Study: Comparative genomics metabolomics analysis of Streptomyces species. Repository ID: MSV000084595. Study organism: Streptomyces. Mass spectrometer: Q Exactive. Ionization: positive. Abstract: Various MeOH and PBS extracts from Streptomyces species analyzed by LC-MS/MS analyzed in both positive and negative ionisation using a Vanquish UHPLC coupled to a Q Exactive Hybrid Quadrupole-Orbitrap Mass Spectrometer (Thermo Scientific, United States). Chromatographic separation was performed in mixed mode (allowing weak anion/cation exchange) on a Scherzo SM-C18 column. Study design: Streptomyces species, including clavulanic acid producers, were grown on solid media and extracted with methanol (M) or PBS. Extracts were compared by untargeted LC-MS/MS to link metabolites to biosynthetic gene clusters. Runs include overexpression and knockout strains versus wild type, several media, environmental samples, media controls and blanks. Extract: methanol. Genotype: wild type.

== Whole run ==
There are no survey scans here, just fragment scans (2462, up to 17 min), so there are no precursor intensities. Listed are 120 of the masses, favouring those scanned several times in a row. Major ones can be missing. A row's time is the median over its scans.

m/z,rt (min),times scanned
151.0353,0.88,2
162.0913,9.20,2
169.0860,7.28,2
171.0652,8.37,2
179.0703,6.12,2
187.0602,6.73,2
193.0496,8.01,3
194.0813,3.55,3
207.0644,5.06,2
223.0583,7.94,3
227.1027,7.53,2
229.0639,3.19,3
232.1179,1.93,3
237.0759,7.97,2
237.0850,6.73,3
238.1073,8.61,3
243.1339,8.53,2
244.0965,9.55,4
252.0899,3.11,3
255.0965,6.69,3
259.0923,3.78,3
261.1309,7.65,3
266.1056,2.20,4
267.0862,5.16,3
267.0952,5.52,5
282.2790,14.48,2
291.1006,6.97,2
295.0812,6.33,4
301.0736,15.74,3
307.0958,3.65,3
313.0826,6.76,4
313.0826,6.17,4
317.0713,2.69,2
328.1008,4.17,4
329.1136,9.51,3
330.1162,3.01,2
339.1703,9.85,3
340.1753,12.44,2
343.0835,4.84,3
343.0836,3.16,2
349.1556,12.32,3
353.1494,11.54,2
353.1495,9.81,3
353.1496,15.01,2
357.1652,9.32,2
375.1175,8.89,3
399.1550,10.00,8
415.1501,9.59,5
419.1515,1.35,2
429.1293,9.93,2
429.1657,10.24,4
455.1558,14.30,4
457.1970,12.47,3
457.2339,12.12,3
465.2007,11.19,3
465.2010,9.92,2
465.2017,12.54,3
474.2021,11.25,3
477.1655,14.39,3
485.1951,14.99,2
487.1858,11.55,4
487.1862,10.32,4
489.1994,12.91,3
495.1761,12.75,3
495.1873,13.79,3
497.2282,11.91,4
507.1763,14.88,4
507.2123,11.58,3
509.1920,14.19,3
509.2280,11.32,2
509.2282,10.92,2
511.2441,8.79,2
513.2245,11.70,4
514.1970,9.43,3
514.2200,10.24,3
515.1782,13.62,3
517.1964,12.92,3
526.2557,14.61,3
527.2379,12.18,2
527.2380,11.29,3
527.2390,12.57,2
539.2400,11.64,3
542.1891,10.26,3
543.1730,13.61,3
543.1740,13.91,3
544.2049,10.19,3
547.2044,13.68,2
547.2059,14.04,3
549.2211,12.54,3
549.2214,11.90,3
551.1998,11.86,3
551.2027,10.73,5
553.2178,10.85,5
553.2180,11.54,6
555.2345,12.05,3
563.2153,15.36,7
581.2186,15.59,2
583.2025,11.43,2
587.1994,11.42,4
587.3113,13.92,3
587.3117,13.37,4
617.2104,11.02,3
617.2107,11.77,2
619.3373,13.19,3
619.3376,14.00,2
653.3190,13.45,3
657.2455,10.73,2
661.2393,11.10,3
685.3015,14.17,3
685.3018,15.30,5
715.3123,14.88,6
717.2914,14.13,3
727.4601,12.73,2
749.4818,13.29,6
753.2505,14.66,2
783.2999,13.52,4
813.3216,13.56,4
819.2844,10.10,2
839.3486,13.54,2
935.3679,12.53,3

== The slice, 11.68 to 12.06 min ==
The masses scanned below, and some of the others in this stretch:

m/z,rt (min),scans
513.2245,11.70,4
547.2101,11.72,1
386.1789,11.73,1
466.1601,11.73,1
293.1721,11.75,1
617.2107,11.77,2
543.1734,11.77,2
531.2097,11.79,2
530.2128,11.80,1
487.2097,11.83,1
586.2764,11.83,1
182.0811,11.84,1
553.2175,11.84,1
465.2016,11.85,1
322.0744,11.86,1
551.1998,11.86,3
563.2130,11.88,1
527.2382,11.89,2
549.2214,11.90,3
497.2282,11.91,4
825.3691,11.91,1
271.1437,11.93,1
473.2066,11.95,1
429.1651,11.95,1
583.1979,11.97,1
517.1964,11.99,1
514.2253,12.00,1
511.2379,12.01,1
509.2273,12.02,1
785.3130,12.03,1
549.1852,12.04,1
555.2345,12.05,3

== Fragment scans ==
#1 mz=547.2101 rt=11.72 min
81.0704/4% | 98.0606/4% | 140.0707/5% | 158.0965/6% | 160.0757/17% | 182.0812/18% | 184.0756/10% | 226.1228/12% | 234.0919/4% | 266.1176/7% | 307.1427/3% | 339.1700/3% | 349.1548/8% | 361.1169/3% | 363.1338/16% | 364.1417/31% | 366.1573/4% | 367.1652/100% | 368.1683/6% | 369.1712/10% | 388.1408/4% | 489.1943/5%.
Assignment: By mass alone: 160.0757 C10H10NO+, 158.0965 C11H12N+, 140.0707 C7H10NO2+.

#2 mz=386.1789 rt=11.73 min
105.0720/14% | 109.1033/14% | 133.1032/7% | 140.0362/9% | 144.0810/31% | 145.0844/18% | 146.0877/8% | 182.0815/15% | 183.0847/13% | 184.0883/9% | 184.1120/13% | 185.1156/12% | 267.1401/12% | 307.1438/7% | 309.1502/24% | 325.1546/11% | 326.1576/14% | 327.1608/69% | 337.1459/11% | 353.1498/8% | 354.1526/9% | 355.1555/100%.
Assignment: Ion formula probably C21H25N2O5+. The selected precursor is its M+1 isotope peak.

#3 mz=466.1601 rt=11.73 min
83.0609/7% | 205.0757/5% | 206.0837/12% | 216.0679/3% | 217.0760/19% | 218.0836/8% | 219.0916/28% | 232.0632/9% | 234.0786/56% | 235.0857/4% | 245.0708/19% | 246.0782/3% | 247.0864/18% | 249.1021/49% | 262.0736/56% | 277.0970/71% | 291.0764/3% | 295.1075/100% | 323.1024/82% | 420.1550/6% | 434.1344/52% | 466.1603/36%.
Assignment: Neutral losses: CH4O to 434.1344. By mass alone: 83.0609 C4H7N2+.

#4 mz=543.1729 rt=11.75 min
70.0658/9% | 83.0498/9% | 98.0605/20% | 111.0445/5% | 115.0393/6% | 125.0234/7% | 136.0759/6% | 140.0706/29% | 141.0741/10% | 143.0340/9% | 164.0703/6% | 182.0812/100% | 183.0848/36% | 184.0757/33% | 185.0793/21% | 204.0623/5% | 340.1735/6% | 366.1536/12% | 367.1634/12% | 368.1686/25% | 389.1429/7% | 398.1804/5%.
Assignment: By mass alone: 143.0340 C6H7O4+, 140.0706 C7H10NO2+, 136.0759 C8H10NO+, 125.0234 C6H5O3+, 115.0393 C5H7O3+, 111.0445 C6H7O2+, 98.0605 C5H8NO+, 83.0498 C5H7O+, 70.0658 C4H8N+.

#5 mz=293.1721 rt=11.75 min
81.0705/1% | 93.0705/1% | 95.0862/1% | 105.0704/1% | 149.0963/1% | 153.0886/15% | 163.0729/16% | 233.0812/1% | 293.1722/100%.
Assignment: Likely formula C15H26O4 ([M+Na]+, ion C15H26NaO4+). This scan alone may not settle the call.
Peak assignments: 81.0705: C6H9+; 153.0886: C7H14NaO2+; 163.0729: C8H12NaO2+; 293.1722: C15H26NaO4+ (precursor)

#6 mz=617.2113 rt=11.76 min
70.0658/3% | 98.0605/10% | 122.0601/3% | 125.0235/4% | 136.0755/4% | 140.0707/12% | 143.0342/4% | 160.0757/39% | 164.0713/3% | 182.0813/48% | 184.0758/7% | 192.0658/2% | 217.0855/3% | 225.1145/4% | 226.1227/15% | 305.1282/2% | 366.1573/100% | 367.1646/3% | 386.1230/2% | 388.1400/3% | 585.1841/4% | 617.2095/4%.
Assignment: By mass alone: 160.0757 C10H10NO+, 140.0707 C7H10NO2+, 98.0605 C5H8NO+.

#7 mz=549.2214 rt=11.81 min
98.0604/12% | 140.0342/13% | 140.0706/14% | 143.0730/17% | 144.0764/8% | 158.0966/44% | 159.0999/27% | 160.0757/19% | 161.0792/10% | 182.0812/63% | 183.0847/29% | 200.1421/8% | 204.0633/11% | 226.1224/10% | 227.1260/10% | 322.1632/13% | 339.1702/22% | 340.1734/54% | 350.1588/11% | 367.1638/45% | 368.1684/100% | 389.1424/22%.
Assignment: By mass alone: 160.0757 C10H10NO+, 158.0966 C11H12N+, 140.0706 C7H10NO2+, 140.0342 C6H6NO3+, 98.0604 C5H8NO+.

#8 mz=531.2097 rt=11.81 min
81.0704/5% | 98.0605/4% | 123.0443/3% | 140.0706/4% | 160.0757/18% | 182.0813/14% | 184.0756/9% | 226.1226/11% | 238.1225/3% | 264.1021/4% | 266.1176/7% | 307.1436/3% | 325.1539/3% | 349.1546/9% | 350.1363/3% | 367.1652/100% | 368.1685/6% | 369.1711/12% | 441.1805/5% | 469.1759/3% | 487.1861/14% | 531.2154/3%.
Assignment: Formula candidates: C28H32N2NaO7+, score 0.10. By mass alone: 160.0757 C10H10NO+.

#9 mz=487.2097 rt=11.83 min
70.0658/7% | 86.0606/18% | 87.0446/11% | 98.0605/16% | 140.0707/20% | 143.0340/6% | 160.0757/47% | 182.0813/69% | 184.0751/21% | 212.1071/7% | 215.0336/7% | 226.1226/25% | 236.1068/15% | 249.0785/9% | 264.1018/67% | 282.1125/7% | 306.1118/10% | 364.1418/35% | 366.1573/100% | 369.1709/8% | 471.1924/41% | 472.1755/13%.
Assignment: By mass alone: 160.0757 C10H10NO+, 143.0340 C6H7O4+, 140.0707 C7H10NO2+, 98.0605 C5H8NO+, 87.0446 C4H7O2+, 86.0606 C4H8NO+.

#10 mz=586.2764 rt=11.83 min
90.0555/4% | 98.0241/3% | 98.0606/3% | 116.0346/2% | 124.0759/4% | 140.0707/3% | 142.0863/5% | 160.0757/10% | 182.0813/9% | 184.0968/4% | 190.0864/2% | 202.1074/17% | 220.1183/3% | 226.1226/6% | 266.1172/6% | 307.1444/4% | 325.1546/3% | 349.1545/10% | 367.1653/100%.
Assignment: Formula candidates: C30H40N3O9+, score 0.10. By mass alone: 160.0757 C10H10NO+.

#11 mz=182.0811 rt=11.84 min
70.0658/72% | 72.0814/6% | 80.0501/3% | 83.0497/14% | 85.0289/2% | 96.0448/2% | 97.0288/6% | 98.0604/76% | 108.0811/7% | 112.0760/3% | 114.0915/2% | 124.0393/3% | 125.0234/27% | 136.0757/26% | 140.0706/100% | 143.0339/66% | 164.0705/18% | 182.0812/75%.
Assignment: Composition C9H12NO3+; not identified further.
Peak assignments: 70.0658: C4H8N+; 83.0497: C5H7O+; 97.0288: C5H5O2+; 98.0604: C5H8NO+; 108.0811: C7H10N+; 125.0234: C6H5O3+; 136.0757: C8H10NO+; 140.0706: C7H10NO2+; 164.0705: C9H10NO2+; 182.0812: C9H12NO3+ (precursor)

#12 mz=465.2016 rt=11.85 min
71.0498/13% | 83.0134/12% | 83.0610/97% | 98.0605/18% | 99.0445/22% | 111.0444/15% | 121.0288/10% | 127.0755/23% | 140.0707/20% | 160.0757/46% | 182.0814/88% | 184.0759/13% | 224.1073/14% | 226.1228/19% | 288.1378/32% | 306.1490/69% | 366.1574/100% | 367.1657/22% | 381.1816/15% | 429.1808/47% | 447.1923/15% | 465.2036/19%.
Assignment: Ion formula probably C26H29N2O6+.
Peak assignments: 71.0498: C4H7O+; 83.0134: C4H3O2+; 83.0610: C4H7N2+; 98.0605: C5H8NO+; 99.0445: C5H7O2+; 111.0444: C6H7O2+; 121.0288: C7H5O2+; 127.0755: C7H11O2+; 140.0707: C7H10NO2+; 160.0757: C10H10NO+; 182.0814: C9H12NO3+; 184.0759: C12H10NO+; 224.1073: C15H14NO+; 226.1228: C15H16NO+; 306.1490: C20H20NO2+; 366.1574: C21H22N2O4+•; 367.1657: C21H23N2O4+; 381.1816: C22H25N2O4+; 429.1808: C26H25N2O4+; 447.1923: C26H27N2O5+; 465.2036: C26H29N2O6+ (precursor)

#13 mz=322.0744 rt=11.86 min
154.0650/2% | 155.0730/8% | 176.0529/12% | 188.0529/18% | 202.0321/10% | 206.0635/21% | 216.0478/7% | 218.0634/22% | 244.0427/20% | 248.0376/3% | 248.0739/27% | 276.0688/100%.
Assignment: Likely formula C15H15NO5S ([M+H]+, ion C15H16NO5S+).
Peak assignments: 176.0529: C10H10NS+; 188.0529: C11H10NS+; 202.0321: C11H8NOS+; 206.0635: C11H12NOS+; 216.0478: C12H10NOS+; 218.0634: C12H12NOS+; 244.0427: C13H10NO2S+; 248.0739: C13H14NO2S+; 276.0688: C14H14NO3S+

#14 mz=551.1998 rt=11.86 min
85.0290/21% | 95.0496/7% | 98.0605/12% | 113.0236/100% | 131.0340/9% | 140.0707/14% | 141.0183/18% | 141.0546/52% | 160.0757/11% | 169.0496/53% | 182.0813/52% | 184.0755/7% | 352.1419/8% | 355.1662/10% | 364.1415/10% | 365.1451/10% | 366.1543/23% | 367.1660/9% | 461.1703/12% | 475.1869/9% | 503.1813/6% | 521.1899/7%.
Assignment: Formula candidates: C27H32N2NaO9+, score 0.25. By mass alone: 160.0757 C10H10NO+, 141.0546 C7H9O3+, 141.0183 C6H5O4+, 140.0707 C7H10NO2+, 131.0340 C5H7O4+, 113.0236 C5H5O3+, 98.0605 C5H8NO+, 95.0496 C6H7O+, 85.0290 C4H5O2+.

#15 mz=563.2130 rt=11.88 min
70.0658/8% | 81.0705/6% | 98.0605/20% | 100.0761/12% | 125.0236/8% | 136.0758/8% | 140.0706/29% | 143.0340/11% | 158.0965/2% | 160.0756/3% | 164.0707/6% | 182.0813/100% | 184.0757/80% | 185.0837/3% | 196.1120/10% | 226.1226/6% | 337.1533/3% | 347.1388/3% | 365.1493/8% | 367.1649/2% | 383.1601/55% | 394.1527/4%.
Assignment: By mass alone: 143.0340 C6H7O4+, 140.0706 C7H10NO2+, 136.0758 C8H10NO+, 125.0236 C6H5O3+, 100.0761 C5H10NO+, 98.0605 C5H8NO+, 81.0705 C6H9+.

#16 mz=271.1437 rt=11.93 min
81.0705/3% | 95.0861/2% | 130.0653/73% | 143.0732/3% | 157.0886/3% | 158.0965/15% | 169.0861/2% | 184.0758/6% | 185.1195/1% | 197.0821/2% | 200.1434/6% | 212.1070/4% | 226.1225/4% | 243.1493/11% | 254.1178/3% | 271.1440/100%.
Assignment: Composition C16H19N2O2+; not identified further.
Peak assignments: 130.0653: C9H8N+; 158.0965: C11H12N+; 184.0758: C12H10NO+; 200.1434: C14H18N+; 212.1070: C14H14NO+; 226.1225: C15H16NO+; 243.1493: C15H19N2O+; 254.1178: C16H16NO2+; 271.1440: C16H19N2O2+ (precursor)

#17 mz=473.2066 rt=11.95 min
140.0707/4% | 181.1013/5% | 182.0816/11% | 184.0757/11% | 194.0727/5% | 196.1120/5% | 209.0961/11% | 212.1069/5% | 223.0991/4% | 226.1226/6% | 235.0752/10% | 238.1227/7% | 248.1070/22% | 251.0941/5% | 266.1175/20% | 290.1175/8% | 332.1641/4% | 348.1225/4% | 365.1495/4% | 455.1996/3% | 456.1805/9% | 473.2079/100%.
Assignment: Formula candidates: C28H29N2O5+, score 0.60; C20H33N4O7S+, score 0.39. Top candidate: [M+H]+ of C28H28N2O5. If C28H29N2O5+: fragments: 456.1805 C28H26NO5+, 365.1495 C21H21N2O4+, 290.1175 C19H16NO2+, 266.1175 C17H16NO2+, 248.1070 C17H14NO+, 238.1227 C16H16NO+, 235.0752 C16H11O2+, 226.1226 C15H16NO+, 212.1069 C14H14NO+, 209.0961 C15H13O+, 196.1120 C14H14N+, 184.0757 C12H10NO+, 182.0816 C9H12NO3+, 181.1013 C14H13+, 140.0707 C7H10NO2+. Neutral losses: NH3 to 456.1805.

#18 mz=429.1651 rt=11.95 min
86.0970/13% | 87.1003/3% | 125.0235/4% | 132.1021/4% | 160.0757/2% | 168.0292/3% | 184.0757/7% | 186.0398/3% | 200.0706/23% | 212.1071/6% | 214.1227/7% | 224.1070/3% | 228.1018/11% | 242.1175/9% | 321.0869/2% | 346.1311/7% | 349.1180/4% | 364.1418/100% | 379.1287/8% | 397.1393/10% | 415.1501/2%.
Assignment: Formula candidates: C22H25N2O7+, score 0.35. By mass alone: 86.0970 C5H12N+.

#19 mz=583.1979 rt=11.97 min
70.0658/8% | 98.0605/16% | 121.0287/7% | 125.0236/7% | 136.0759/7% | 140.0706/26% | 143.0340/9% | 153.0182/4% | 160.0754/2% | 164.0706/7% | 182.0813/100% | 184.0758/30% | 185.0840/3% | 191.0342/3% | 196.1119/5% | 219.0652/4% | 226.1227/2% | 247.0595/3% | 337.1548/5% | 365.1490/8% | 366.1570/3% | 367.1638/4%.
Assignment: By mass alone: 143.0340 C6H7O4+, 140.0706 C7H10NO2+, 136.0759 C8H10NO+, 125.0236 C6H5O3+, 98.0605 C5H8NO+.

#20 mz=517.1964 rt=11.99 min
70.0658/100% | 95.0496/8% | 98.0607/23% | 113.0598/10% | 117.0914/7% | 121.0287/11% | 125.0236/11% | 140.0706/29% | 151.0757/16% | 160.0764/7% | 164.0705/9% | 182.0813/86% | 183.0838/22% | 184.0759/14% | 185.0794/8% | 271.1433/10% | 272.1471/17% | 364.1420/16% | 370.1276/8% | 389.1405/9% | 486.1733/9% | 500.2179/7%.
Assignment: By mass alone: 151.0757 C9H11O2+, 140.0706 C7H10NO2+, 125.0236 C6H5O3+, 117.0914 C6H13O2+, 113.0598 C6H9O2+, 98.0607 C5H8NO+, 95.0496 C6H7O+.

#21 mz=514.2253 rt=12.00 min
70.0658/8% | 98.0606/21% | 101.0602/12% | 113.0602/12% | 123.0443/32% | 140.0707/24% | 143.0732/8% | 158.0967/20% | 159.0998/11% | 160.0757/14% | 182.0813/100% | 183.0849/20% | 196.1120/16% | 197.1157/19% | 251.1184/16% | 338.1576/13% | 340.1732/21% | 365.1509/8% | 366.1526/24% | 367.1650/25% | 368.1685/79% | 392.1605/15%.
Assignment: Neutral losses: C6H10O4 to 368.1685. By mass alone: 160.0757 C10H10NO+, 158.0967 C11H12N+, 140.0707 C7H10NO2+, 123.0443 C7H7O2+, 113.0602 C6H9O2+, 101.0602 C5H9O2+, 98.0606 C5H8NO+.

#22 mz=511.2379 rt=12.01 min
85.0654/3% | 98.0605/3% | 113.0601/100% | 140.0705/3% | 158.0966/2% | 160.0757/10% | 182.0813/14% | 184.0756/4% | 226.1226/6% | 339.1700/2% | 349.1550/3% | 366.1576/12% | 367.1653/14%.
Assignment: By mass alone: 160.0757 C10H10NO+, 113.0601 C6H9O2+.

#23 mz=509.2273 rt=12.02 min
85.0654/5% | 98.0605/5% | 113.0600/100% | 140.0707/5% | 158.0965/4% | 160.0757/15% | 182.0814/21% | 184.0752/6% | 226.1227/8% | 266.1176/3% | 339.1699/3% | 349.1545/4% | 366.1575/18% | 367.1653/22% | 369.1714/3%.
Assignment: By mass alone: 160.0757 C10H10NO+, 140.0707 C7H10NO2+, 113.0600 C6H9O2+.

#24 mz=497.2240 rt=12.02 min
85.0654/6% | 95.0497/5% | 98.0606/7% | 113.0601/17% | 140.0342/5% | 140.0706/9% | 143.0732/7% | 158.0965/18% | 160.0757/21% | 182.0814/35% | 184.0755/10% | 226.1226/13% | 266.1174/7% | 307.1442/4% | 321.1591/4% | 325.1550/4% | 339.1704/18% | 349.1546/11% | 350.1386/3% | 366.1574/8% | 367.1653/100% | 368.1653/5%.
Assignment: Formula candidates: C22H33N4O9+, score 0.19. By mass alone: 160.0757 C10H10NO+, 158.0965 C11H12N+, 140.0706 C7H10NO2+, 113.0601 C6H9O2+, 98.0606 C5H8NO+, 95.0497 C6H7O+, 85.0654 C5H9O+.

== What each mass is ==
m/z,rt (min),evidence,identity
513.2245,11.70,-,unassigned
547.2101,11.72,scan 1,unassigned
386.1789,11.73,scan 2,perhaps an isotope peak of C21H25N2O5+
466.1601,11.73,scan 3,unassigned
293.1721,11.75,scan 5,probably C15H26O4 [M+Na]+
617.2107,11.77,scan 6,unassigned
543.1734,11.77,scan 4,unassigned
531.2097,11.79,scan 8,unassigned
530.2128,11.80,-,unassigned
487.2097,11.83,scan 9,unassigned
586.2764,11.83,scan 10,unassigned
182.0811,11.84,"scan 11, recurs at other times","C9H12NO3+ (perhaps background, or a peak's tail)"
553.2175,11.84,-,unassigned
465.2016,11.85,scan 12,tentatively C26H29N2O6+
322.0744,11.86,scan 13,probably C15H15NO5S [M+H]+
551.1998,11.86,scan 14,unassigned
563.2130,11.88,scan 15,unassigned
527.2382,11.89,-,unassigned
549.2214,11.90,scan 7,unassigned
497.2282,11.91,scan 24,unassigned
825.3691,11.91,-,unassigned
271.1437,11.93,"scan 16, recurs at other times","C16H19N2O2+ (perhaps background, or a peak's tail)"
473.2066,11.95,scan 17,unassigned
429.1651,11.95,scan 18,unassigned
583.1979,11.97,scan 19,unassigned
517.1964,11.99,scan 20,unassigned
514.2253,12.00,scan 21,unassigned
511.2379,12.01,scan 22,unassigned
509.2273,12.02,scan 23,unassigned
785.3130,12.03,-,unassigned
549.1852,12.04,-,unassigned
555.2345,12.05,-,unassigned